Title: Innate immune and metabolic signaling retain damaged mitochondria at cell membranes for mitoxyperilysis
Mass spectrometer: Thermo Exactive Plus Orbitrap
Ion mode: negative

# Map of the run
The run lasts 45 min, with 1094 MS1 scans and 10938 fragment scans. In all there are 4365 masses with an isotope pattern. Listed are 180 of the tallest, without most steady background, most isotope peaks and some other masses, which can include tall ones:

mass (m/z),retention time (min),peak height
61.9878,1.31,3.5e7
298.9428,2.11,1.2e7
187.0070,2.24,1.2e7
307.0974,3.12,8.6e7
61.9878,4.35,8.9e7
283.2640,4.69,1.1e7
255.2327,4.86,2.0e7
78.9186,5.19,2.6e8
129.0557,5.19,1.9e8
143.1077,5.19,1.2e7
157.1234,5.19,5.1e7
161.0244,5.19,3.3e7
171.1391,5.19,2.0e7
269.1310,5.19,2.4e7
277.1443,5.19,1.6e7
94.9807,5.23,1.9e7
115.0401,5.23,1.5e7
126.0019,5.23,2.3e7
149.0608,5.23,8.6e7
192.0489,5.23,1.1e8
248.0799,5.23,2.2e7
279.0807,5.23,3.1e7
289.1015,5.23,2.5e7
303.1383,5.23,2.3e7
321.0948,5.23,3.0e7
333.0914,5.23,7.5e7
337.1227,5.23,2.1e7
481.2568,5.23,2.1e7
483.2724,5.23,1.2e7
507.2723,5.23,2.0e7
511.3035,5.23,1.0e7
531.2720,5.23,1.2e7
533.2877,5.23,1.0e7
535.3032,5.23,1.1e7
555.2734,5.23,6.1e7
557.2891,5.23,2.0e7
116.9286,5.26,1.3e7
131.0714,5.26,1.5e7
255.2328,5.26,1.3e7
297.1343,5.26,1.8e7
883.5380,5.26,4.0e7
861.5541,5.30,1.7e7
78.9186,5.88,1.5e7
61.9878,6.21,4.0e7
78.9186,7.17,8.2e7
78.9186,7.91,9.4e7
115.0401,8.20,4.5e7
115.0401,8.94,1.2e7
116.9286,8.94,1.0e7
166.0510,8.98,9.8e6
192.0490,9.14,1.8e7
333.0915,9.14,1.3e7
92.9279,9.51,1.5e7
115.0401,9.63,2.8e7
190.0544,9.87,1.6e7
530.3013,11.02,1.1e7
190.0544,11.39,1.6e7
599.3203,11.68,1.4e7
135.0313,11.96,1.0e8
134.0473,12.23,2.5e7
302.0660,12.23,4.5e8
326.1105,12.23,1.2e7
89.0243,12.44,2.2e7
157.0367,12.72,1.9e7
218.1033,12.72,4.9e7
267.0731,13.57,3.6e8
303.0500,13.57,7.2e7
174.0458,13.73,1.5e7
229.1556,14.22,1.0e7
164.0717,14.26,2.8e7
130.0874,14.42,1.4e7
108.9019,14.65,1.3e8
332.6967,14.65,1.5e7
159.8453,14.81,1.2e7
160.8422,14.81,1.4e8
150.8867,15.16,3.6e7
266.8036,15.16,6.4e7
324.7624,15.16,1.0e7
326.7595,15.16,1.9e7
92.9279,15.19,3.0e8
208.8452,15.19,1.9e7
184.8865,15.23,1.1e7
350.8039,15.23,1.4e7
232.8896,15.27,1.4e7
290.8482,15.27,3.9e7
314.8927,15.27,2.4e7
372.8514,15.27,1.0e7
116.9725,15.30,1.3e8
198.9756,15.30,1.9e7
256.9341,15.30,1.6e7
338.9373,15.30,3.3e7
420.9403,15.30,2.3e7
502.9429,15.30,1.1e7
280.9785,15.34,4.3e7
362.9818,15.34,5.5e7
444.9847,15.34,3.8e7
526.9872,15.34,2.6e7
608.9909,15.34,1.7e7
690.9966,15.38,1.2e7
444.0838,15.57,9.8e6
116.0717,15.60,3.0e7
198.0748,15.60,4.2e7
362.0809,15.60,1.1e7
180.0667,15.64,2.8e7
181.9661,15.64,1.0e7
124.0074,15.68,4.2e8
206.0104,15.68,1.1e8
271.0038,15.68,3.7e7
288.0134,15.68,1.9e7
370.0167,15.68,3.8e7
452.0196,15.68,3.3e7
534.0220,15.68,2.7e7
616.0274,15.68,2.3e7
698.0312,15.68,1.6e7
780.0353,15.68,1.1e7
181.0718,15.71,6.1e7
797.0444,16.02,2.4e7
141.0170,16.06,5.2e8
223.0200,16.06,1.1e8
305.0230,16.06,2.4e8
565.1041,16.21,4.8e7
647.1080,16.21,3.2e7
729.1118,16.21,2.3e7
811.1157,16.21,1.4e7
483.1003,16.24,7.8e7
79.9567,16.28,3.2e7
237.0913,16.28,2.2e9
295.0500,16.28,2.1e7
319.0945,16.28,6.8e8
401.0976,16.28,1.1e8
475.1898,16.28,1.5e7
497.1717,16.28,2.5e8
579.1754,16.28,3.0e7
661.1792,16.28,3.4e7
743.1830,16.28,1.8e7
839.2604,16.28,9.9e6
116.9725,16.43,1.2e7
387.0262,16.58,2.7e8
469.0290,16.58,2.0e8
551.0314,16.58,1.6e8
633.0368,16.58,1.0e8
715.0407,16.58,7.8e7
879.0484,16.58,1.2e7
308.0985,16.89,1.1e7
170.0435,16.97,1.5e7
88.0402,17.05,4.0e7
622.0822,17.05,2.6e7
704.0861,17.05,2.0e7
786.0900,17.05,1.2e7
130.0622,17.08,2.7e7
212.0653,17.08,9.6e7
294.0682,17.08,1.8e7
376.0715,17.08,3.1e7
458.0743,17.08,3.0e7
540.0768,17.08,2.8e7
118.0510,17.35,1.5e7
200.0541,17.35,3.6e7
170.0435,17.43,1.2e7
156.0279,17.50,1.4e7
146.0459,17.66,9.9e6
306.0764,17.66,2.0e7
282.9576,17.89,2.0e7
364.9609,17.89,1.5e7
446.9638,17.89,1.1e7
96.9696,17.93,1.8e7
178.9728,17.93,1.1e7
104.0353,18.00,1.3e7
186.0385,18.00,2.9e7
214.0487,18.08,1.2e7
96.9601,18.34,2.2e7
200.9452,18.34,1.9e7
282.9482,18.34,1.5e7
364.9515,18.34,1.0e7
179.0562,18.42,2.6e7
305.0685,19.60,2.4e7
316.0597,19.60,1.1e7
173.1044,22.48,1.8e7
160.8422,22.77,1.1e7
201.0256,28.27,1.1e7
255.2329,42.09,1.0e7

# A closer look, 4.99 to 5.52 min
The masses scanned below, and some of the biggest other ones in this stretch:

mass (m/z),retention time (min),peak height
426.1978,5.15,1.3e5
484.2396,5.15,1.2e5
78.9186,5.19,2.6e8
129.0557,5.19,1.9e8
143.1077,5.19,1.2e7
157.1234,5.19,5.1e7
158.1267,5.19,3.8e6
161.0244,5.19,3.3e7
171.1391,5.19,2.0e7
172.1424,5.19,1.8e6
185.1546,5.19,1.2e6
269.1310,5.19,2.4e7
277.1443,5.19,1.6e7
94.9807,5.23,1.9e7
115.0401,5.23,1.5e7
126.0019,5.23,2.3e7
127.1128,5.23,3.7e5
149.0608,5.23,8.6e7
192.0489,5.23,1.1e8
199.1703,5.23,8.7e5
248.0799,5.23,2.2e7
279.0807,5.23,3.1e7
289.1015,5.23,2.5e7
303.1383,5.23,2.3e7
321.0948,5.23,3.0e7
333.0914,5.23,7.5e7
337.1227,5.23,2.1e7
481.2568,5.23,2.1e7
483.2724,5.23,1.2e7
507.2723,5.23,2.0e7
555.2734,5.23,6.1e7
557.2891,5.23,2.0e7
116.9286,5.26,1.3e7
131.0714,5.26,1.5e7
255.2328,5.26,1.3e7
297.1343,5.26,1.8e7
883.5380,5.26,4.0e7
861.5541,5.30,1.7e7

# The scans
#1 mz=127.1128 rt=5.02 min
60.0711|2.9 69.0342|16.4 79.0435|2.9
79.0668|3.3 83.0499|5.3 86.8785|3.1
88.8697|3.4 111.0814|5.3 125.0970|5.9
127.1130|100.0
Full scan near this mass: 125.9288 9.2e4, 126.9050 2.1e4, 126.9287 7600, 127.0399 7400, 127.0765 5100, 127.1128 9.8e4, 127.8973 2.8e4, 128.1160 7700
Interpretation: Ion C8H15O-, likely [M-H]- of C8H16O; structure open. Confidence 0.95.
Peak assignments:
  127.1130: precursor
  111.0814: C7H11O- (CH4 lost)
  83.0499: C5H7O- (C3H8 lost)
  69.0342: C4H5O- (C4H10 lost)
Candidates for C8H16O [M-H]-, with the chance of each:
  3,5-dimethylhex-1-en-1-ol, CC(C)CC(C)C=CO, p=0.06
  oct-2-en-2-ol, CCCCCC=C(C)O, p=0.06
  3,5-dimethylhex-2-en-2-ol, CC(O)=C(C)CC(C)C, p=0.06
  CC(O)=CCCC(C)C (in silico), p=0.05
  other, p=0.77

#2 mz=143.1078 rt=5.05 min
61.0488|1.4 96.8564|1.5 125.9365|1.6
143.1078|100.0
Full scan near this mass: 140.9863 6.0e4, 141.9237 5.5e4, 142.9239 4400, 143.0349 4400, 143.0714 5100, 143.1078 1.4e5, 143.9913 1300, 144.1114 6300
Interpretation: Ion formula C8H15O2-; adduct and structure open.

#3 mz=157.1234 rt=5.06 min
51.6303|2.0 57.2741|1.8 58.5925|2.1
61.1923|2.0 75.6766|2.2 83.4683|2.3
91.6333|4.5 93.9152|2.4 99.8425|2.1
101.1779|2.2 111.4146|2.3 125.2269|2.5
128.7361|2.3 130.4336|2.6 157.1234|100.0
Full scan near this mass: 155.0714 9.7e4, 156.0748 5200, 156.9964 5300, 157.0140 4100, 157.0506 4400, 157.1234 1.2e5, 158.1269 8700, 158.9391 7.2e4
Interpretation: Ion formula C9H17O2-; adduct and structure open. A better scan would help confirm this.

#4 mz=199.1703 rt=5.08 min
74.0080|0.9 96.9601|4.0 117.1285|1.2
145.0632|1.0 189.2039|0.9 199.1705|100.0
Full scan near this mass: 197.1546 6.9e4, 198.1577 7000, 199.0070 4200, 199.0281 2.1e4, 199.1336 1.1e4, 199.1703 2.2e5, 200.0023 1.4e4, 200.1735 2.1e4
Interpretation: Ion formula C12H23O2-; adduct and structure open.

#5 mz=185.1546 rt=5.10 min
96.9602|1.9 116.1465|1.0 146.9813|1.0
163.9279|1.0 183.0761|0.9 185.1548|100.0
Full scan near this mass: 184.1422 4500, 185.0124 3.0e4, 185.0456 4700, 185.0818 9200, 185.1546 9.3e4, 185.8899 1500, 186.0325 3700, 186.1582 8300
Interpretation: Ion C11H21O2-, likely [M-H]- of C11H22O2; structure open.

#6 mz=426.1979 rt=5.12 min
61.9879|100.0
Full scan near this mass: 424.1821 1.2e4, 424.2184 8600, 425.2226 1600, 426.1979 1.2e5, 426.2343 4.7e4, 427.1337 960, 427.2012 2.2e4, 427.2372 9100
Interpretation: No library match. Tentative formulas, best first: C17H32NO11- 0.83.

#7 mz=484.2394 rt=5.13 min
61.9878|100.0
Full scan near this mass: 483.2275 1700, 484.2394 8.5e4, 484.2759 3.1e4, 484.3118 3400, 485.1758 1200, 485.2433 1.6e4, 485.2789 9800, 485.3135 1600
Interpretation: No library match. Tentative formulas, best first: C20H38NO12- 0.79.

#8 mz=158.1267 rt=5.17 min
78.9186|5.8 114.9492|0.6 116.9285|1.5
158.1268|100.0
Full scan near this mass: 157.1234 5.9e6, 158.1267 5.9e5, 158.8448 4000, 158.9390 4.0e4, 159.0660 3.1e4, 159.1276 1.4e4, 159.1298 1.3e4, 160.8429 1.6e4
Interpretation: Ion formula probably C9H17O2-. What was isolated is the M+1 isotope of that ion.

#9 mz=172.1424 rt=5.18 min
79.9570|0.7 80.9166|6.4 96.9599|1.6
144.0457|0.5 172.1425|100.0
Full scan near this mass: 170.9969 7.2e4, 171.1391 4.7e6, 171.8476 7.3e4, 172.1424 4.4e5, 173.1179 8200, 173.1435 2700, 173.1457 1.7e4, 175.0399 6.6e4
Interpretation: Ion formula C10H19O2-; adduct and structure open. What was isolated is the M+1 isotope of that ion.

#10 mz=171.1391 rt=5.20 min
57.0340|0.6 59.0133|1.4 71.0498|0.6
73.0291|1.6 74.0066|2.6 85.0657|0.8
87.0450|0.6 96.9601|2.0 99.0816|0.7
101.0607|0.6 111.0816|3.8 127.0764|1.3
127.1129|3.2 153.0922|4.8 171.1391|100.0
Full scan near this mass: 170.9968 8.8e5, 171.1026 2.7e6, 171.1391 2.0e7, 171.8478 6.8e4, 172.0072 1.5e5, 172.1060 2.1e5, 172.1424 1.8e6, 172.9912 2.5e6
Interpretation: Ion C10H19O2-, likely [M-H]- of C10H20O2; structure open. Confidence 0.99.
Peak assignments:
  171.1391: precursor
  127.1129: C8H15O- (C2H4O lost)
  127.0764: C7H11O2- (C3H8 lost)
  111.0816: C7H11O- (C3H8O lost)
  101.0607: C5H9O2- (C5H10 lost)
  99.0816: C6H11O- (C4H8O lost)
  87.0450: C4H7O2- (C6H12 lost)
  85.0657: C5H9O- (C5H10O lost)
  73.0291: C3H5O2- (C7H14 lost)
  71.0498: C4H7O-
  59.0133: C2H3O2-
  57.0340: C3H5O-

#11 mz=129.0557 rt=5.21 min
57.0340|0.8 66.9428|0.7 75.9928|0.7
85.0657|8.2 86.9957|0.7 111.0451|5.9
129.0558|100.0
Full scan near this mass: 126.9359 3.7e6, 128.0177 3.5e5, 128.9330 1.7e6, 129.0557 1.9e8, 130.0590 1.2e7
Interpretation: Ion formula C6H9O3-; adduct and structure open. Confidence 1.00.
Peak assignments:
  129.0558: precursor
  111.0451: C6H7O2- (H2O lost)
  85.0657: C5H9O- (CO2 lost)
  57.0340: C3H5O- (C3H4O2 lost)

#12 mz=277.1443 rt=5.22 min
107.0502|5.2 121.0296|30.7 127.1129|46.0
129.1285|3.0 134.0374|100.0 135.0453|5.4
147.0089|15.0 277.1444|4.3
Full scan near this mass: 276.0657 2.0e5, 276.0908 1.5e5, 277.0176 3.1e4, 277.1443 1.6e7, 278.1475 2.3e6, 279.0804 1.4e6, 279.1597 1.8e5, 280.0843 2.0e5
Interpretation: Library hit: MEHP; C16H22O4; [M-H]-; CCCCC(CC)COC(=O)c1ccccc1C(=O)O. Alternative with the same formula: Dibutyl phthalate (CCCCOC(=O)c1ccccc1C(=O)OCCCC).
Peak assignments:
  277.1444: precursor
  135.0453: C8H7O2-
  134.0374: C8H6O2-•
  129.1285: C8H17O-
  127.1129: C8H15O-
  121.0296: C7H5O2-
  107.0502: C7H7O-

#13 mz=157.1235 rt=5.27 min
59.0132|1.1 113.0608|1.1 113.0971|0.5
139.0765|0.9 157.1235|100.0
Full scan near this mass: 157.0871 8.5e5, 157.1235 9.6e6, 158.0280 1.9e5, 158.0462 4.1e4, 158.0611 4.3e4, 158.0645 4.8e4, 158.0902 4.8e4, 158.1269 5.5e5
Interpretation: Ion C9H17O2-, likely [M-H]- of C9H18O2; structure open. Confidence 0.99.
Peak assignments:
  157.1235: precursor
  113.0971: C7H13O- (C2H4O lost)
  113.0608: C6H9O2- (C3H8 lost)
  59.0132: C2H3O2- (C7H14 lost)

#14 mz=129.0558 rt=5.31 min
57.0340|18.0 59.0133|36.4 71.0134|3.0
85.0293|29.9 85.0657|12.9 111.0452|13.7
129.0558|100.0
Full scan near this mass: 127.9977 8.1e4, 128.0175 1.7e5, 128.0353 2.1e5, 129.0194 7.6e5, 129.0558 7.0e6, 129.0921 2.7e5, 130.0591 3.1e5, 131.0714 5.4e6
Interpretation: Ion formula C6H9O3-; adduct and structure open. Confidence 1.00.
Peak assignments:
  129.0558: precursor
  111.0452: C6H7O2- (H2O lost)
  85.0657: C5H9O- (CO2 lost)
  85.0293: C4H5O2- (C2H4O lost)
  71.0134: C3H3O2- (C3H6O lost)
  59.0133: C2H3O2- (C4H6O lost)
  57.0340: C3H5O- (C3H4O2 lost)

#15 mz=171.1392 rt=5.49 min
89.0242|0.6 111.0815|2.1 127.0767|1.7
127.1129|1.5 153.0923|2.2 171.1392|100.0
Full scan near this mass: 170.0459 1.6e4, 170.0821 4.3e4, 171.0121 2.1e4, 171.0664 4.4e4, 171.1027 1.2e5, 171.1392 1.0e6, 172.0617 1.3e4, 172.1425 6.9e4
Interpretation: Ion C10H19O2-, likely [M-H]- of C10H20O2; structure open. Confidence 0.98.
Peak assignments:
  171.1392: precursor
  127.1129: C8H15O- (C2H4O lost)
  127.0767: C7H11O2- (C3H8 lost)
  111.0815: C7H11O- (C3H8O lost)

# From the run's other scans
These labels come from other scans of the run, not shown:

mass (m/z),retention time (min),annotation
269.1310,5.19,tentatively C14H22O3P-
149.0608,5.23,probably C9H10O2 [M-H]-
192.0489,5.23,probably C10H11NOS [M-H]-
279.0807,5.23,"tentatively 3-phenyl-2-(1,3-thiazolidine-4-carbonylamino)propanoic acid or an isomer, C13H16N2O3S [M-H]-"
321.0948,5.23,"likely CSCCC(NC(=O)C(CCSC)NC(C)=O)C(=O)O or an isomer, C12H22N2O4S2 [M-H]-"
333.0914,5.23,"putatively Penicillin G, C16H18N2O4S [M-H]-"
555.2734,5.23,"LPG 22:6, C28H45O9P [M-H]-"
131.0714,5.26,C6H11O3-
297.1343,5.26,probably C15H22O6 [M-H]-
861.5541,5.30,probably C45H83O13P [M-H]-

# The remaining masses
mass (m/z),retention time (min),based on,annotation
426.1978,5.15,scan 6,not assigned
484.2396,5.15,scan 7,not assigned
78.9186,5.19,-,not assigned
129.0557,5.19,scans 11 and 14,C6H9O3-
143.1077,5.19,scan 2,probably C8H15O2-
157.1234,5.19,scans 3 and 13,probably C9H18O2 [M-H]-
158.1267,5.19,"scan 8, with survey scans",probably an isotope peak of 157.1234
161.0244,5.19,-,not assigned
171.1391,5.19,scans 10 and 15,probably C10H20O2 [M-H]-
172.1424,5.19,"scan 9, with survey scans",probably an isotope peak of 171.1391
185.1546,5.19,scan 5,probably C11H22O2 [M-H]-
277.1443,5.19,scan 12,"putatively MEHP or an isomer, C16H22O4 [M-H]-, usually a lab contaminant"
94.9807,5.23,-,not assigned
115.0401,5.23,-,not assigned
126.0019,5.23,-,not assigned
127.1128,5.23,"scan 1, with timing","C8H15O-, probably an in-source fragment of the molecule that gives 171.1391 (C10H20O2)"
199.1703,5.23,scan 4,probably C12H23O2-
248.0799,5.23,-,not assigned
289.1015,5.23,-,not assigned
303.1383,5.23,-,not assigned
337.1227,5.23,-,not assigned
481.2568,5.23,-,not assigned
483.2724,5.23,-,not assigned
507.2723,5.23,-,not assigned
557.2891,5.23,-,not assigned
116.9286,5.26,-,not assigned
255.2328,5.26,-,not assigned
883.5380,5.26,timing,probably [M+Na-2H]- of the molecule that gives 861.5541 (C45H83O13P)

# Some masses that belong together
- At 5.19 min, 2 masses probably come from one molecule, C10H20O2: 171.1391 [M-H]- and 127.1128 fragment.
- At 5.30 min, 2 masses probably come from one molecule, C45H83O13P: 861.5541 [M-H]- and 883.5380 [M+Na-2H]-.